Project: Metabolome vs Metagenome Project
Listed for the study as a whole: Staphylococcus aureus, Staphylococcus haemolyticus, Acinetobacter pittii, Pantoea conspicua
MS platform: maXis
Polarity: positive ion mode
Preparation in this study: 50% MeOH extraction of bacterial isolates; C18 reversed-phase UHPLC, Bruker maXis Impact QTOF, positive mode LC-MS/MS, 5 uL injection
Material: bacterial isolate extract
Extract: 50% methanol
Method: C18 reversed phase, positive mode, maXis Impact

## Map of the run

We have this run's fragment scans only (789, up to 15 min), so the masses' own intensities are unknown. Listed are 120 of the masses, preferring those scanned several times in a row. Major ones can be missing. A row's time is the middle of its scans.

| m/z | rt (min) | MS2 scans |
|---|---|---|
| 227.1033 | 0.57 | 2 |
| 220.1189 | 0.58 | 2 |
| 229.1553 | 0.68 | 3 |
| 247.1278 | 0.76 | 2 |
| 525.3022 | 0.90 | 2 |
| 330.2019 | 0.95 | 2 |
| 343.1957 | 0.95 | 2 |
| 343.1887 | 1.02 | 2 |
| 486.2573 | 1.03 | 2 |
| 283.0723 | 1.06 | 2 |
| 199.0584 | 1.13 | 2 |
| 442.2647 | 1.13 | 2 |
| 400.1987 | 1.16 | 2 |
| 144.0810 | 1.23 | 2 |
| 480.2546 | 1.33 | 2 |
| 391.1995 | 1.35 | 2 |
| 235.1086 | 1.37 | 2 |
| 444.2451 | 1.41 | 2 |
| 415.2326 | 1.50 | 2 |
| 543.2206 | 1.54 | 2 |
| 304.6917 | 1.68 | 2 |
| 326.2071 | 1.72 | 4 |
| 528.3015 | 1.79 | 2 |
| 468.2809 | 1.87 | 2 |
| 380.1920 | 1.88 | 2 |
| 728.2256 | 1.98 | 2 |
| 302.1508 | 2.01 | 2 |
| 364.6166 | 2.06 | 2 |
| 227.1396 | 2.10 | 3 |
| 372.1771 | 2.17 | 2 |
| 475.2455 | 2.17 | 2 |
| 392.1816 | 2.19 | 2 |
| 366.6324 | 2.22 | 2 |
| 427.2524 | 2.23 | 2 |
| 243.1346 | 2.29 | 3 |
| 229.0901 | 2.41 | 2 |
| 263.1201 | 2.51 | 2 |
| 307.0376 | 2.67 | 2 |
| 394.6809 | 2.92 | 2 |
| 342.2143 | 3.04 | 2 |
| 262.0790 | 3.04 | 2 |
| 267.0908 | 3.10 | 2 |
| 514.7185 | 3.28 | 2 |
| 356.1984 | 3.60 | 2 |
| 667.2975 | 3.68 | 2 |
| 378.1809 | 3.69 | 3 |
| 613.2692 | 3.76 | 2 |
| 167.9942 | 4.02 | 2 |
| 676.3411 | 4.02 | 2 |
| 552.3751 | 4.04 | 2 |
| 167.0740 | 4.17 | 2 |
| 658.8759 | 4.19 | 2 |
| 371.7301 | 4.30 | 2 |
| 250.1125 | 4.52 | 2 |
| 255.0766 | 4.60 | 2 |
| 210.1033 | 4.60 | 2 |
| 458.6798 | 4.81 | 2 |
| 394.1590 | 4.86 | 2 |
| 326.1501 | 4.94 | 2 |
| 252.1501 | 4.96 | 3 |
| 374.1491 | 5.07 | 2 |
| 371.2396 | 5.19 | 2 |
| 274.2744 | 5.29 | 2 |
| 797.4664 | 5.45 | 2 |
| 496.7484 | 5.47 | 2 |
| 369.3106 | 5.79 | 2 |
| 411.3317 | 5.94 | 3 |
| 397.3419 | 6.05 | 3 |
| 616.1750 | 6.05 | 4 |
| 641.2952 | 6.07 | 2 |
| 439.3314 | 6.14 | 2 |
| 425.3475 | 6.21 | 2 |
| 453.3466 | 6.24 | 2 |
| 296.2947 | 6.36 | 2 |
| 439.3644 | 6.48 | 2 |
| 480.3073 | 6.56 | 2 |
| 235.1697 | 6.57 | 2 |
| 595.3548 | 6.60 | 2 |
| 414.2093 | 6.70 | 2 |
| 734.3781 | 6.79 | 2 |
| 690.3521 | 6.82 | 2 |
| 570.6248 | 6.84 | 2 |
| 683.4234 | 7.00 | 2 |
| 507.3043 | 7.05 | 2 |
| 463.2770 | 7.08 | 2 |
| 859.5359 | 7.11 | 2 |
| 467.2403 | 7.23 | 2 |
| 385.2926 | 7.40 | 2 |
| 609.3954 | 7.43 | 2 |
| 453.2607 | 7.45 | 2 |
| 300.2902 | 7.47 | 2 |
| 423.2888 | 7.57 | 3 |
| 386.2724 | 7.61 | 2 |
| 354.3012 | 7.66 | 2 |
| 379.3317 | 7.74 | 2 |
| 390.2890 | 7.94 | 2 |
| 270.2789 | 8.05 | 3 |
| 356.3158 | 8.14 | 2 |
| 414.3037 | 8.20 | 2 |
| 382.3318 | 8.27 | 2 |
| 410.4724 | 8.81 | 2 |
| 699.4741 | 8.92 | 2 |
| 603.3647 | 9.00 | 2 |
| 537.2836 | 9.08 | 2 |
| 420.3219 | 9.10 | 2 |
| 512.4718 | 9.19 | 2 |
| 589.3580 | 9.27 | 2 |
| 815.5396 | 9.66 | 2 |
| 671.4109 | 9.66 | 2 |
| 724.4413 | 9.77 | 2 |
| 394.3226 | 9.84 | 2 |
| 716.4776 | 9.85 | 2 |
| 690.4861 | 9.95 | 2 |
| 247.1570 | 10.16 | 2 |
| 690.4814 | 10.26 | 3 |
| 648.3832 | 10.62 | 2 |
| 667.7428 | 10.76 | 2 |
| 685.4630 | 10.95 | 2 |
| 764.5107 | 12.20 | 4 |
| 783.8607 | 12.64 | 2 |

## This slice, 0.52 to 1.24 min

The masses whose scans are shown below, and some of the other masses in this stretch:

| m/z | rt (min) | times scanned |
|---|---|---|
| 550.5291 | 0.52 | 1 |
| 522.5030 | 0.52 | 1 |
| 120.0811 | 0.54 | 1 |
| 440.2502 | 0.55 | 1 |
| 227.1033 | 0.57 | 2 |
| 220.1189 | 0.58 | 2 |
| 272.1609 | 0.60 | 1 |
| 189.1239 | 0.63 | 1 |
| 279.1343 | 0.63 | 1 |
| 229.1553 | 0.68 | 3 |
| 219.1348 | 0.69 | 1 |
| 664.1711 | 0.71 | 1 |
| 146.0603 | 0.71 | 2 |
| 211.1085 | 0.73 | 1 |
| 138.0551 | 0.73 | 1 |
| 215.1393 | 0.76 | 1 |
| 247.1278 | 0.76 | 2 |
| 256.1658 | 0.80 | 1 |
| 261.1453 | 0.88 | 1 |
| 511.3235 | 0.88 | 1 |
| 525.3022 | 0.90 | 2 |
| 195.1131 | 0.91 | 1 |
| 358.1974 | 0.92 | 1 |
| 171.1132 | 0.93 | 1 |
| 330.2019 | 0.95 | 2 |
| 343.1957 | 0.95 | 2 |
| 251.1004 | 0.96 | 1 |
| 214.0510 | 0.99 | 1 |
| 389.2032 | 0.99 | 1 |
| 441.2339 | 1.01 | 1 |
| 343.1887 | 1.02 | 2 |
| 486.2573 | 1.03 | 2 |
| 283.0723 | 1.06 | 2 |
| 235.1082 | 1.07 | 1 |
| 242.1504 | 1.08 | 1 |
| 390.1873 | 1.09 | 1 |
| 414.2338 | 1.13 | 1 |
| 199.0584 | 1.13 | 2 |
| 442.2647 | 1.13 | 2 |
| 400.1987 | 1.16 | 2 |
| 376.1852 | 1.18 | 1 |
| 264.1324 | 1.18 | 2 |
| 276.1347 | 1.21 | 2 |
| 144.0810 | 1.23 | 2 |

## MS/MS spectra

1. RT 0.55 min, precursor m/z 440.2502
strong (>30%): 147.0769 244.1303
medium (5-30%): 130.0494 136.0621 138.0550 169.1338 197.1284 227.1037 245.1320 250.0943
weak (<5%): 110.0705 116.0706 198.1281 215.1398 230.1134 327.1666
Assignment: Ion C20H34N5O6+, likely [M+H]+ of C20H33N5O6; structure open. Confidence 0.95.
Annotated peaks: 130.0494 C5H8NO3+ | 136.0621 C5H6N5+ | 138.0550 C7H8NO2+ | 147.0769 C5H11N2O3+ | 169.1338 C9H17N2O+ | 197.1284 C10H17N2O2+ | 227.1037 C10H15N2O4+ | 230.1134 C9H16N3O4+ | 327.1666 C14H23N4O5+
Structure candidates for C20H33N5O6 [M+H]+, most likely first: CC(C)C(NC(=O)C1CCCN1)C(=O)N1CCCC1C(=O)NC(CCC(N)=O)C(=O)O (in silico): 24% | not listed: 76%

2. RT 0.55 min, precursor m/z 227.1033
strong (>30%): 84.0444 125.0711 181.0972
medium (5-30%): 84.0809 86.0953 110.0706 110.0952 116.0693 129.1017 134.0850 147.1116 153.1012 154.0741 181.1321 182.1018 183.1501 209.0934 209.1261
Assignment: Ion formula C10H15N2O4+; adduct and structure open. Confidence 0.94.
Annotated peaks: 84.0444 C4H6NO+ | 84.0809 C5H10N+ | 86.0953 C5H12N+ | 110.0952 C7H12N+ | 125.0711 C6H9N2O+ | 129.1017 C6H13N2O+ | 153.1012 C8H13N2O+ | 154.0741 C7H10N2O2+• | 181.0972 C9H13N2O2+
Structure candidates for C10H14N2O4 [M+H]+, most likely first: Cyclo(Pro-Glu), O=C(O)CCC1NC(=O)C2CCCN2C1=O: 20% | Carbidopa, CC(Cc1ccc(O)c(O)c1)(NN)C(=O)O: 3% | not listed: 77%

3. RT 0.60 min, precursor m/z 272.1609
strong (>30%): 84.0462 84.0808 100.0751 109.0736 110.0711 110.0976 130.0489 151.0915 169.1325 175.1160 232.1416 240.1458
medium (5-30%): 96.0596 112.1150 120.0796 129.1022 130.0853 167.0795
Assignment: Small ions: 130.0489 C5H8NO3+, 129.1022 C6H13N2O+, 84.0808 C5H10N+. Often a marker: 84.0808 (lysine or pipecolate immonium); isomers are possible.

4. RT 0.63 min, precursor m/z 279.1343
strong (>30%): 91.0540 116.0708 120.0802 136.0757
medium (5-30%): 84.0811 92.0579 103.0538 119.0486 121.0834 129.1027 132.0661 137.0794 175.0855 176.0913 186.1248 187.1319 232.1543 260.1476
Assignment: [M+H]+ of C14H18N2O4; a weak lead is tyrosyl-proline, NC(Cc1ccc(O)cc1)C(=O)N1CCCC1C(=O)O or something close to it. Confidence 0.61. Likely class: Carboxylic acids and derivatives.
Annotated peaks: 84.0811 C5H10N+ | 91.0540 C7H7+ | 103.0538 C8H7+ | 116.0708 C5H10NO2+ | 119.0486 C8H7O+ | 120.0802 C8H10N+ | 129.1027 C6H13N2O+ | 132.0661 C5H10NO3+ | 136.0757 C8H10NO+ | 175.0855 C10H11N2O+ | 176.0913 C7H14NO4+

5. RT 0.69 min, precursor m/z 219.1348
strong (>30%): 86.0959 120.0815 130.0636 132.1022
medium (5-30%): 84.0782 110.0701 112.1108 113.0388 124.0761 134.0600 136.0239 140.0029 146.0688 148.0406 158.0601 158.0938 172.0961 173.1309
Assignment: Ion formula probably C9H19N2O4+. This spectrum alone may not be enough to confirm it.

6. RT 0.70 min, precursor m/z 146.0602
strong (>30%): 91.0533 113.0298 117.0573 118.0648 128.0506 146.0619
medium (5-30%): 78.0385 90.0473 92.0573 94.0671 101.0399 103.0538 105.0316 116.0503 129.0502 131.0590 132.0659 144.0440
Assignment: Ion formula C9H8NO+; adduct and structure open.

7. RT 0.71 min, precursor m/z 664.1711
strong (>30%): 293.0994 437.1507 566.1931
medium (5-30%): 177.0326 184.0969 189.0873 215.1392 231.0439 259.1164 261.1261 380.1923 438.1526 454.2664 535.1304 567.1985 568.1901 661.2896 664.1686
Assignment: Precursor loses H3PO4 to 566.1931, C5H7NO3 to 535.1304.

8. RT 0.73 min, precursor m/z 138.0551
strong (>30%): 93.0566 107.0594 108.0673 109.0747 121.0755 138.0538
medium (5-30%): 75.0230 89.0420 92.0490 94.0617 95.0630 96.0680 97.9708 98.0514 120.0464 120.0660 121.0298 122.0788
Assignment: Ion formula C7H8NO2+; adduct and structure open. Some main peaks are unassigned, so the spectrum may be mixed.

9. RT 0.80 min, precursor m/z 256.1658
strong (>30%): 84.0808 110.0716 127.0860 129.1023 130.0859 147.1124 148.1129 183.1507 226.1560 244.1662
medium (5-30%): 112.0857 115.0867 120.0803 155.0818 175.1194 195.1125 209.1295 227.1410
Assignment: Ion formula probably C12H22N3O3+. Another ion of the same compound would help confirm this. Confidence 0.61.
Annotated peaks: 84.0808 C5H10N+ | 110.0716 C5H8N3+ | 112.0857 C5H10N3+ | 115.0867 C5H11N2O+ | 120.0803 C8H10N+ | 127.0860 C6H11N2O+ | 129.1023 C6H13N2O+ | 130.0859 C6H12NO2+ | 147.1124 C6H15N2O2+ | 155.0818 C7H11N2O2+ | 195.1125 C10H15N2O2+ | 226.1560 C11H20N3O2+

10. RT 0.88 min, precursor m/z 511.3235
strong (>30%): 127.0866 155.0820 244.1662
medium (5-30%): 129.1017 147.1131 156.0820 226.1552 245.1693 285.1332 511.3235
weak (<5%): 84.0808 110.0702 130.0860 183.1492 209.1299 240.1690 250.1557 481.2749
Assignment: Ion C24H43N6O6+, likely [M+H]+ of C24H42N6O6; structure open. Confidence 0.97.
Annotated peaks: 84.0808 C5H10N+ | 127.0866 C6H11N2O+ | 129.1017 C6H13N2O+ | 147.1131 C6H15N2O2+ | 155.0820 C7H11N2O2+ | 226.1552 C11H20N3O2+ | 285.1332 C14H21O6+ | 511.3235 precursor
Structure candidates for C24H42N6O6 [M+H]+, most likely first: CC(C)CC(NC(=O)C1CCCN1C(=O)CN)C(=O)N1CCCC1C(=O)NC(CCCCN)C(=O)O (in silico): 12% | CCC(C)C(NC(=O)C1CCCN1C(=O)CN)C(=O)N1CCCC1C(=O)NC(CCCCN)C(=O)O (in silico): 5% | not listed: 83%

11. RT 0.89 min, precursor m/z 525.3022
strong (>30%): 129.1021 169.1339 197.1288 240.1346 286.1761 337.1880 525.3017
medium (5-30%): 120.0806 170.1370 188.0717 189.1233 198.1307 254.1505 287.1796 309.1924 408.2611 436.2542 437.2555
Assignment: Ion C24H41N6O7+, likely [M+H]+ of C24H40N6O7; structure open. Confidence 0.94.
Annotated peaks: 120.0806 C8H10N+ | 129.1021 C6H13N2O+ | 169.1339 C9H17N2O+ | 189.1233 C8H17N2O3+ | 197.1288 C10H17N2O2+ | 240.1346 C11H18N3O3+ | 254.1505 C12H20N3O3+ | 286.1761 C13H24N3O4+ | 309.1924 C15H25N4O3+ | 408.2611 C20H34N5O4+ | 436.2542 C21H34N5O5+ | 525.3017 precursor

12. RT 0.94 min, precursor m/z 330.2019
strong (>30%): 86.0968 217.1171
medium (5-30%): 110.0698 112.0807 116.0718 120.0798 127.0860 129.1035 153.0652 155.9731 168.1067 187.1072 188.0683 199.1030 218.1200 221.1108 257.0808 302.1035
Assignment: Ion formula probably C15H28N3O5+. Confidence 0.59.
Annotated peaks: 86.0968 C5H12N+ | 120.0798 C8H10N+ | 127.0860 C6H11N2O+ | 153.0652 C7H9N2O2+ | 187.1072 C8H15N2O3+ | 217.1171 C9H17N2O4+
Structure candidates for C15H27N3O5 [M+H]+, most likely first: Leu-Pro-Thr, CC(C)CC(N)C(=O)N1CCCC1C(=O)NC(C(=O)O)C(C)O: 14% | Ile-Pro-Thr, CCC(C)C(N)C(=O)N1CCCC1C(=O)NC(C(=O)O)C(C)O: 10% | Ile-Thr-Pro, CCC(C)C(N)C(=O)NC(C(=O)N1CCCC1C(=O)O)C(C)O: 6% | Leu-Thr-Pro, CC(C)CC(N)C(=O)NC(C(=O)N1CCCC1C(=O)O)C(C)O: 4% | not listed: 66%

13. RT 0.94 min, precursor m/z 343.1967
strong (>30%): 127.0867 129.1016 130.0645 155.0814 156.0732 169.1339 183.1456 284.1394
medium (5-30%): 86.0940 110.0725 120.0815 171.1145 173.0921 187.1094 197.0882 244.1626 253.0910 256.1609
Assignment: Small ions: 169.1339 C9H17N2O+, 130.0645 C9H8N+, 127.0867 C6H11N2O+, 120.0815 C8H10N+. Often a marker: 130.0645 (indole methylene), 120.0815 (phenylalanine immonium); isomers are possible.

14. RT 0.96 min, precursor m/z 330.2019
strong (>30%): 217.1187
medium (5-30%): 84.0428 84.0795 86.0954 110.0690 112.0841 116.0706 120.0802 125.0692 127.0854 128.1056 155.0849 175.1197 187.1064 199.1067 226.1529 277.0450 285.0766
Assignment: Small ions: 120.0802 C8H10N+, 116.0706 C5H10NO2+, 86.0954 C5H12N+. Often a marker: 120.0802 (phenylalanine immonium), 86.0954 (leucine or isoleucine immonium); isomers are possible. Ranked ion formulas (unconfirmed): C15H28N3O5+, score 0.10.

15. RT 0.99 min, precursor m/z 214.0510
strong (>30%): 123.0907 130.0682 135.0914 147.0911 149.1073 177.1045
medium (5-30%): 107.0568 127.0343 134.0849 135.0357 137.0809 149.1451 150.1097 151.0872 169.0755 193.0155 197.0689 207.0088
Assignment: Precursor loses HPO3 to 134.0849. Small ions: 147.0911 C9H11N2+, 135.0914 C8H11N2+.

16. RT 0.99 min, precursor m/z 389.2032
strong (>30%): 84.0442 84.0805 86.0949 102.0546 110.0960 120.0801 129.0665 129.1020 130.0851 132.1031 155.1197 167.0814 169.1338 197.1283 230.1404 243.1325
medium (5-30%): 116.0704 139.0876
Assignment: Small ions: 169.1338 C9H17N2O+, 120.0801 C8H10N+, 116.0704 C5H10NO2+, 110.0960 C7H12N+, 102.0546 C4H8NO2+, 84.0805 C5H10N+, 84.0442 C4H6NO+. Often a marker: 120.0801 (phenylalanine immonium), 84.0805 (lysine or pipecolate immonium), 84.0442 (glutamate or glutamine fragment); isomers are possible.

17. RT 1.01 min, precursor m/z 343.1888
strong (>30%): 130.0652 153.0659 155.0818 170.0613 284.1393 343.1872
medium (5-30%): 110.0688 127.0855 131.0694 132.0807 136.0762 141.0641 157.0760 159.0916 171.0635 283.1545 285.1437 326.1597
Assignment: [M+H]+ of C17H22N6O2; a weak lead is NC(N)=NCCCC1NC(=O)C(Cc2c[nH]c3ccccc23)NC1=O or something close to it. Confidence 0.52.
Annotated peaks: 127.0855 C6H11N2O+ | 130.0652 C9H8N+ | 132.0807 C9H10N+ | 136.0762 C8H10NO+ | 153.0659 C7H9N2O2+ | 155.0818 C7H11N2O2+ | 157.0760 C10H9N2+ | 159.0916 C10H11N2+ | 283.1545 C16H19N4O+ | 284.1393 C16H18N3O2+ | 326.1597 C17H20N5O2+ | 343.1872 precursor

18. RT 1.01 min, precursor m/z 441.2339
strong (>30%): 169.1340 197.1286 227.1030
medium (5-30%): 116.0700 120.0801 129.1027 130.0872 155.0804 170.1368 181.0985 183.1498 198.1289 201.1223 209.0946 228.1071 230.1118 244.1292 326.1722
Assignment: Ion C20H33N4O7+, likely [M+H]+ of C20H32N4O7; structure open. Confidence 0.95.
Annotated peaks: 116.0700 C5H10NO2+ | 120.0801 C8H10N+ | 129.1027 C6H13N2O+ | 155.0804 C7H11N2O2+ | 169.1340 C9H17N2O+ | 183.1498 C10H19N2O+ | 197.1286 C10H17N2O2+ | 201.1223 C9H17N2O3+ | 227.1030 C10H15N2O4+ | 230.1118 C9H16N3O4+ | 244.1292 C10H18N3O4+
Structure candidates for C20H32N4O7 [M+H]+, most likely first: CC(C)C(NC(=O)C1CCCN1)C(=O)NC(CCC(=O)O)C(=O)N1CCCC1C(=O)O (in silico): 14% | not listed: 86%

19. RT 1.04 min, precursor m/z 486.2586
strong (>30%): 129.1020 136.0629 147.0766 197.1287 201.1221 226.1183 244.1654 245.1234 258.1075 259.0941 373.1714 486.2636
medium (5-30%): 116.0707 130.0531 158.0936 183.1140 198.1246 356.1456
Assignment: Small ions: 116.0707 C5H10NO2+.

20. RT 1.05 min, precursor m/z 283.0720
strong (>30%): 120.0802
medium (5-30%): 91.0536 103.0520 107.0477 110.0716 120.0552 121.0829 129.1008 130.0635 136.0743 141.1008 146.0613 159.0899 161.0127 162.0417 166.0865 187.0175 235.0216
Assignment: Small ions: 120.0552 C6H6N3+, 91.0536 C7H7+.

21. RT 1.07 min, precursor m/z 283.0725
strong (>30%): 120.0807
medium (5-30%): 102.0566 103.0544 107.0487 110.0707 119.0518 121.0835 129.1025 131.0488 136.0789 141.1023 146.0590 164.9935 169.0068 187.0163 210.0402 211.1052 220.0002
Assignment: Small ions: 129.1025 C6H13N2O+, 103.0544 C8H7+.

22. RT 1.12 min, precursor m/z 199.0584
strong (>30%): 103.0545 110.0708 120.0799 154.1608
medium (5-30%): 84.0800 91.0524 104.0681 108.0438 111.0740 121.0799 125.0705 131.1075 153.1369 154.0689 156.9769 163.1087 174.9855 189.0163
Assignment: Small ions: 120.0799 C8H10N+. Often a marker: 120.0799 (phenylalanine immonium); isomers are possible.

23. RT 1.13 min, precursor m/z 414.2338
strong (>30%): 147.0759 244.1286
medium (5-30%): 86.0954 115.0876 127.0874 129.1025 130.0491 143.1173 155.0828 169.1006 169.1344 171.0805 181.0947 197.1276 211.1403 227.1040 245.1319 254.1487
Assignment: Ion C18H32N5O6+, likely [M+H]+ of C18H31N5O6; structure open. Confidence 0.90.
Annotated peaks: 86.0954 C5H12N+ | 129.1025 C6H13N2O+ | 130.0491 C5H8NO3+ | 143.1173 C7H15N2O+ | 147.0759 C5H11N2O3+ | 169.1006 C13H13+ | 171.0805 C12H11O+ | 197.1276 C10H17N2O2+ | 211.1403 C6H19N4O4+ | 227.1040 C13H13N3O+• | 244.1286 C10H18N3O4+ | 254.1487 C12H20N3O3+

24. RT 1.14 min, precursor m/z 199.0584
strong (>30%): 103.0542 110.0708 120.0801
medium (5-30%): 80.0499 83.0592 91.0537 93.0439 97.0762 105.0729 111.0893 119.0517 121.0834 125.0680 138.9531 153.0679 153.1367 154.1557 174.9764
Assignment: Small ions: 120.0801 C8H10N+, 93.0439 C5H5N2+, 91.0537 C7H7+, 80.0499 C5H6N+. Often a marker: 120.0801 (phenylalanine immonium); isomers are possible.

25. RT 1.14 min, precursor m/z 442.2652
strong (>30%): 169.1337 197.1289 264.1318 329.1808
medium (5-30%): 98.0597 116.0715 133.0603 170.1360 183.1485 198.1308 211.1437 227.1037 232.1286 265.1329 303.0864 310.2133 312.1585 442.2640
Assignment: Ion C20H36N5O6+, likely [M+H]+ of C20H35N5O6; structure open. Confidence 0.79.
Annotated peaks: 98.0597 C5H8NO+ | 133.0603 C4H9N2O3+ | 169.1337 C9H17N2O+ | 183.1485 C10H19N2O+ | 197.1289 C10H17N2O2+ | 211.1437 C11H19N2O2+ | 227.1037 C13H13N3O+• | 232.1286 C9H18N3O4+ | 329.1808 C14H25N4O5+ | 442.2640 precursor

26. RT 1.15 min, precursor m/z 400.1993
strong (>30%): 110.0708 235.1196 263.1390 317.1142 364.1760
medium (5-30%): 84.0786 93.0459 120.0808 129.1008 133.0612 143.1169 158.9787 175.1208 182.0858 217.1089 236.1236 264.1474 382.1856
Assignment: Precursor loses 2 H2O to 364.1760. Small ions: 120.0808 C8H10N+, 110.0708 C5H8N3+. Often a marker: 110.0708 (histidine immonium); isomers are possible.

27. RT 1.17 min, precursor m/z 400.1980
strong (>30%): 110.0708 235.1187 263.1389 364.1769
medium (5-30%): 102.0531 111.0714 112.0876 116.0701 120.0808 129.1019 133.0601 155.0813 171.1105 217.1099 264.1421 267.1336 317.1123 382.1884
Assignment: Precursor loses H2O to 382.1884, 2 H2O to 364.1769. Small ions: 120.0808 C8H10N+, 116.0701 C5H10NO2+, 110.0708 C5H8N3+. Often a marker: 110.0708 (histidine immonium); isomers are possible. Ranked ion formulas (unconfirmed): C20H26N5O4+, score 0.48.

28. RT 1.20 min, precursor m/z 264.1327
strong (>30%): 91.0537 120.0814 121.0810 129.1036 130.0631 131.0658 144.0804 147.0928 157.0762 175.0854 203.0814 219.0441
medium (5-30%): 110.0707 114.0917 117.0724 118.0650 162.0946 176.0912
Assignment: Small ions: 144.0804 C10H10N+, 120.0814 C8H10N+, 118.0650 C8H8N+, 114.0917 C6H12NO+, 110.0707 C5H8N3+, 91.0537 C7H7+. Often a marker: 120.0814 (phenylalanine immonium), 110.0707 (histidine immonium), 91.0537 (benzyl or tropylium); isomers are possible.

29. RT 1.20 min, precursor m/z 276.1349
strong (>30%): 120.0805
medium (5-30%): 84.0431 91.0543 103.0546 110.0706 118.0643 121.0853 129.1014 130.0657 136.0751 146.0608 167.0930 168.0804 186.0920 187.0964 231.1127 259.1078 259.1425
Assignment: [M+H]+ of C14H17N3O3; a weak lead is Cyclo(S-Phe-S-Gln), NC(=O)CCC1NC(=O)C(Cc2ccccc2)NC1=O or something close to it. Confidence 0.60.
Annotated peaks: 91.0543 C7H7+ | 103.0546 C8H7+ | 110.0706 C5H8N3+ | 118.0643 C8H8N+ | 120.0805 C8H10N+ | 129.1014 C6H13N2O+ | 130.0657 C9H8N+ | 136.0751 C8H10NO+ | 168.0804 C12H10N+ | 186.0920 C12H12NO+ | 231.1127 C13H15N2O2+ | 259.1078 C14H15N2O3+

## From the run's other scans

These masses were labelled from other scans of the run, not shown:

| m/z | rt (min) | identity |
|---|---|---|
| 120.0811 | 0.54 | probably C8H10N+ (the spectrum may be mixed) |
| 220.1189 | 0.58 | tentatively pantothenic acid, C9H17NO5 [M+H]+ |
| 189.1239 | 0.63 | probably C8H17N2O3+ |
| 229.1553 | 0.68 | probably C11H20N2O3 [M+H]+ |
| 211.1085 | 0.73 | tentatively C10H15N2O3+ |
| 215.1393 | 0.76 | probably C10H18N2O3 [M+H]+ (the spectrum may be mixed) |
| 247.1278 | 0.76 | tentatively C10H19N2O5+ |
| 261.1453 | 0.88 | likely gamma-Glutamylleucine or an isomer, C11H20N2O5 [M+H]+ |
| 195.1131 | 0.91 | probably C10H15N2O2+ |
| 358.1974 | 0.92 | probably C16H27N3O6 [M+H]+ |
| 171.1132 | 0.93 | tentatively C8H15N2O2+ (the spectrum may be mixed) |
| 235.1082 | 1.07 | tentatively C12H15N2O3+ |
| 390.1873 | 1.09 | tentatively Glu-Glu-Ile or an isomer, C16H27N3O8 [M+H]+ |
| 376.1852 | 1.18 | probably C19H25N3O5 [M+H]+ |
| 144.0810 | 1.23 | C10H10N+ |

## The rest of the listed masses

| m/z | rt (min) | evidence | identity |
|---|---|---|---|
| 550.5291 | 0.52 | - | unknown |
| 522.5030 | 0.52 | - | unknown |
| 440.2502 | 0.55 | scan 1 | probably C20H33N5O6 [M+H]+ |
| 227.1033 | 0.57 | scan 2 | C10H15N2O4+ |
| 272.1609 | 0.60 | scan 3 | unknown |
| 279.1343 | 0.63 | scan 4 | tentatively tyrosyl-proline or an isomer, C14H18N2O4 [M+H]+ |
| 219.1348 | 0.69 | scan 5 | tentatively C9H19N2O4+ |
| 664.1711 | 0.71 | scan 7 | unknown |
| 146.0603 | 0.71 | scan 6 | probably C9H8NO+ |
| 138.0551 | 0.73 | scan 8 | probably C7H8NO2+ (the spectrum may be mixed) |
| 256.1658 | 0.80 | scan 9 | tentatively C12H22N3O3+ |
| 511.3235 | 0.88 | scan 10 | probably C24H42N6O6 [M+H]+ |
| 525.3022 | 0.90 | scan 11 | probably C24H40N6O7 [M+H]+ |
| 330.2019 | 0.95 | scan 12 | tentatively C15H28N3O5+ |
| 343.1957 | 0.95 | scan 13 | unknown |
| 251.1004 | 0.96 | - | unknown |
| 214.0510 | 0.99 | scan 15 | unknown |
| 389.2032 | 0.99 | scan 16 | unknown |
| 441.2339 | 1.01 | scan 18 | probably C20H32N4O7 [M+H]+ |
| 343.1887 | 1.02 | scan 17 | tentatively NC(N)=NCCCC1NC(=O)C(Cc2c[nH]c3ccccc23)NC1=O or an isomer, C17H22N6O2 [M+H]+ |
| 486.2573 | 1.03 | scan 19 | unknown |
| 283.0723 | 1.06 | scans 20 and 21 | unknown |
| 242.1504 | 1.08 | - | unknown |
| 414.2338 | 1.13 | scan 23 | probably C18H31N5O6 [M+H]+ |
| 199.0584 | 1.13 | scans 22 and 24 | unknown |
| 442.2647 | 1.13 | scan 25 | probably C20H35N5O6 [M+H]+ |
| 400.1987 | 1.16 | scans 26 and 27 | unknown |
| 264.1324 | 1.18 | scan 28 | unknown |
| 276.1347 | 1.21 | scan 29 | tentatively Cyclo(S-Phe-S-Gln) or an isomer, C14H17N3O3 [M+H]+ |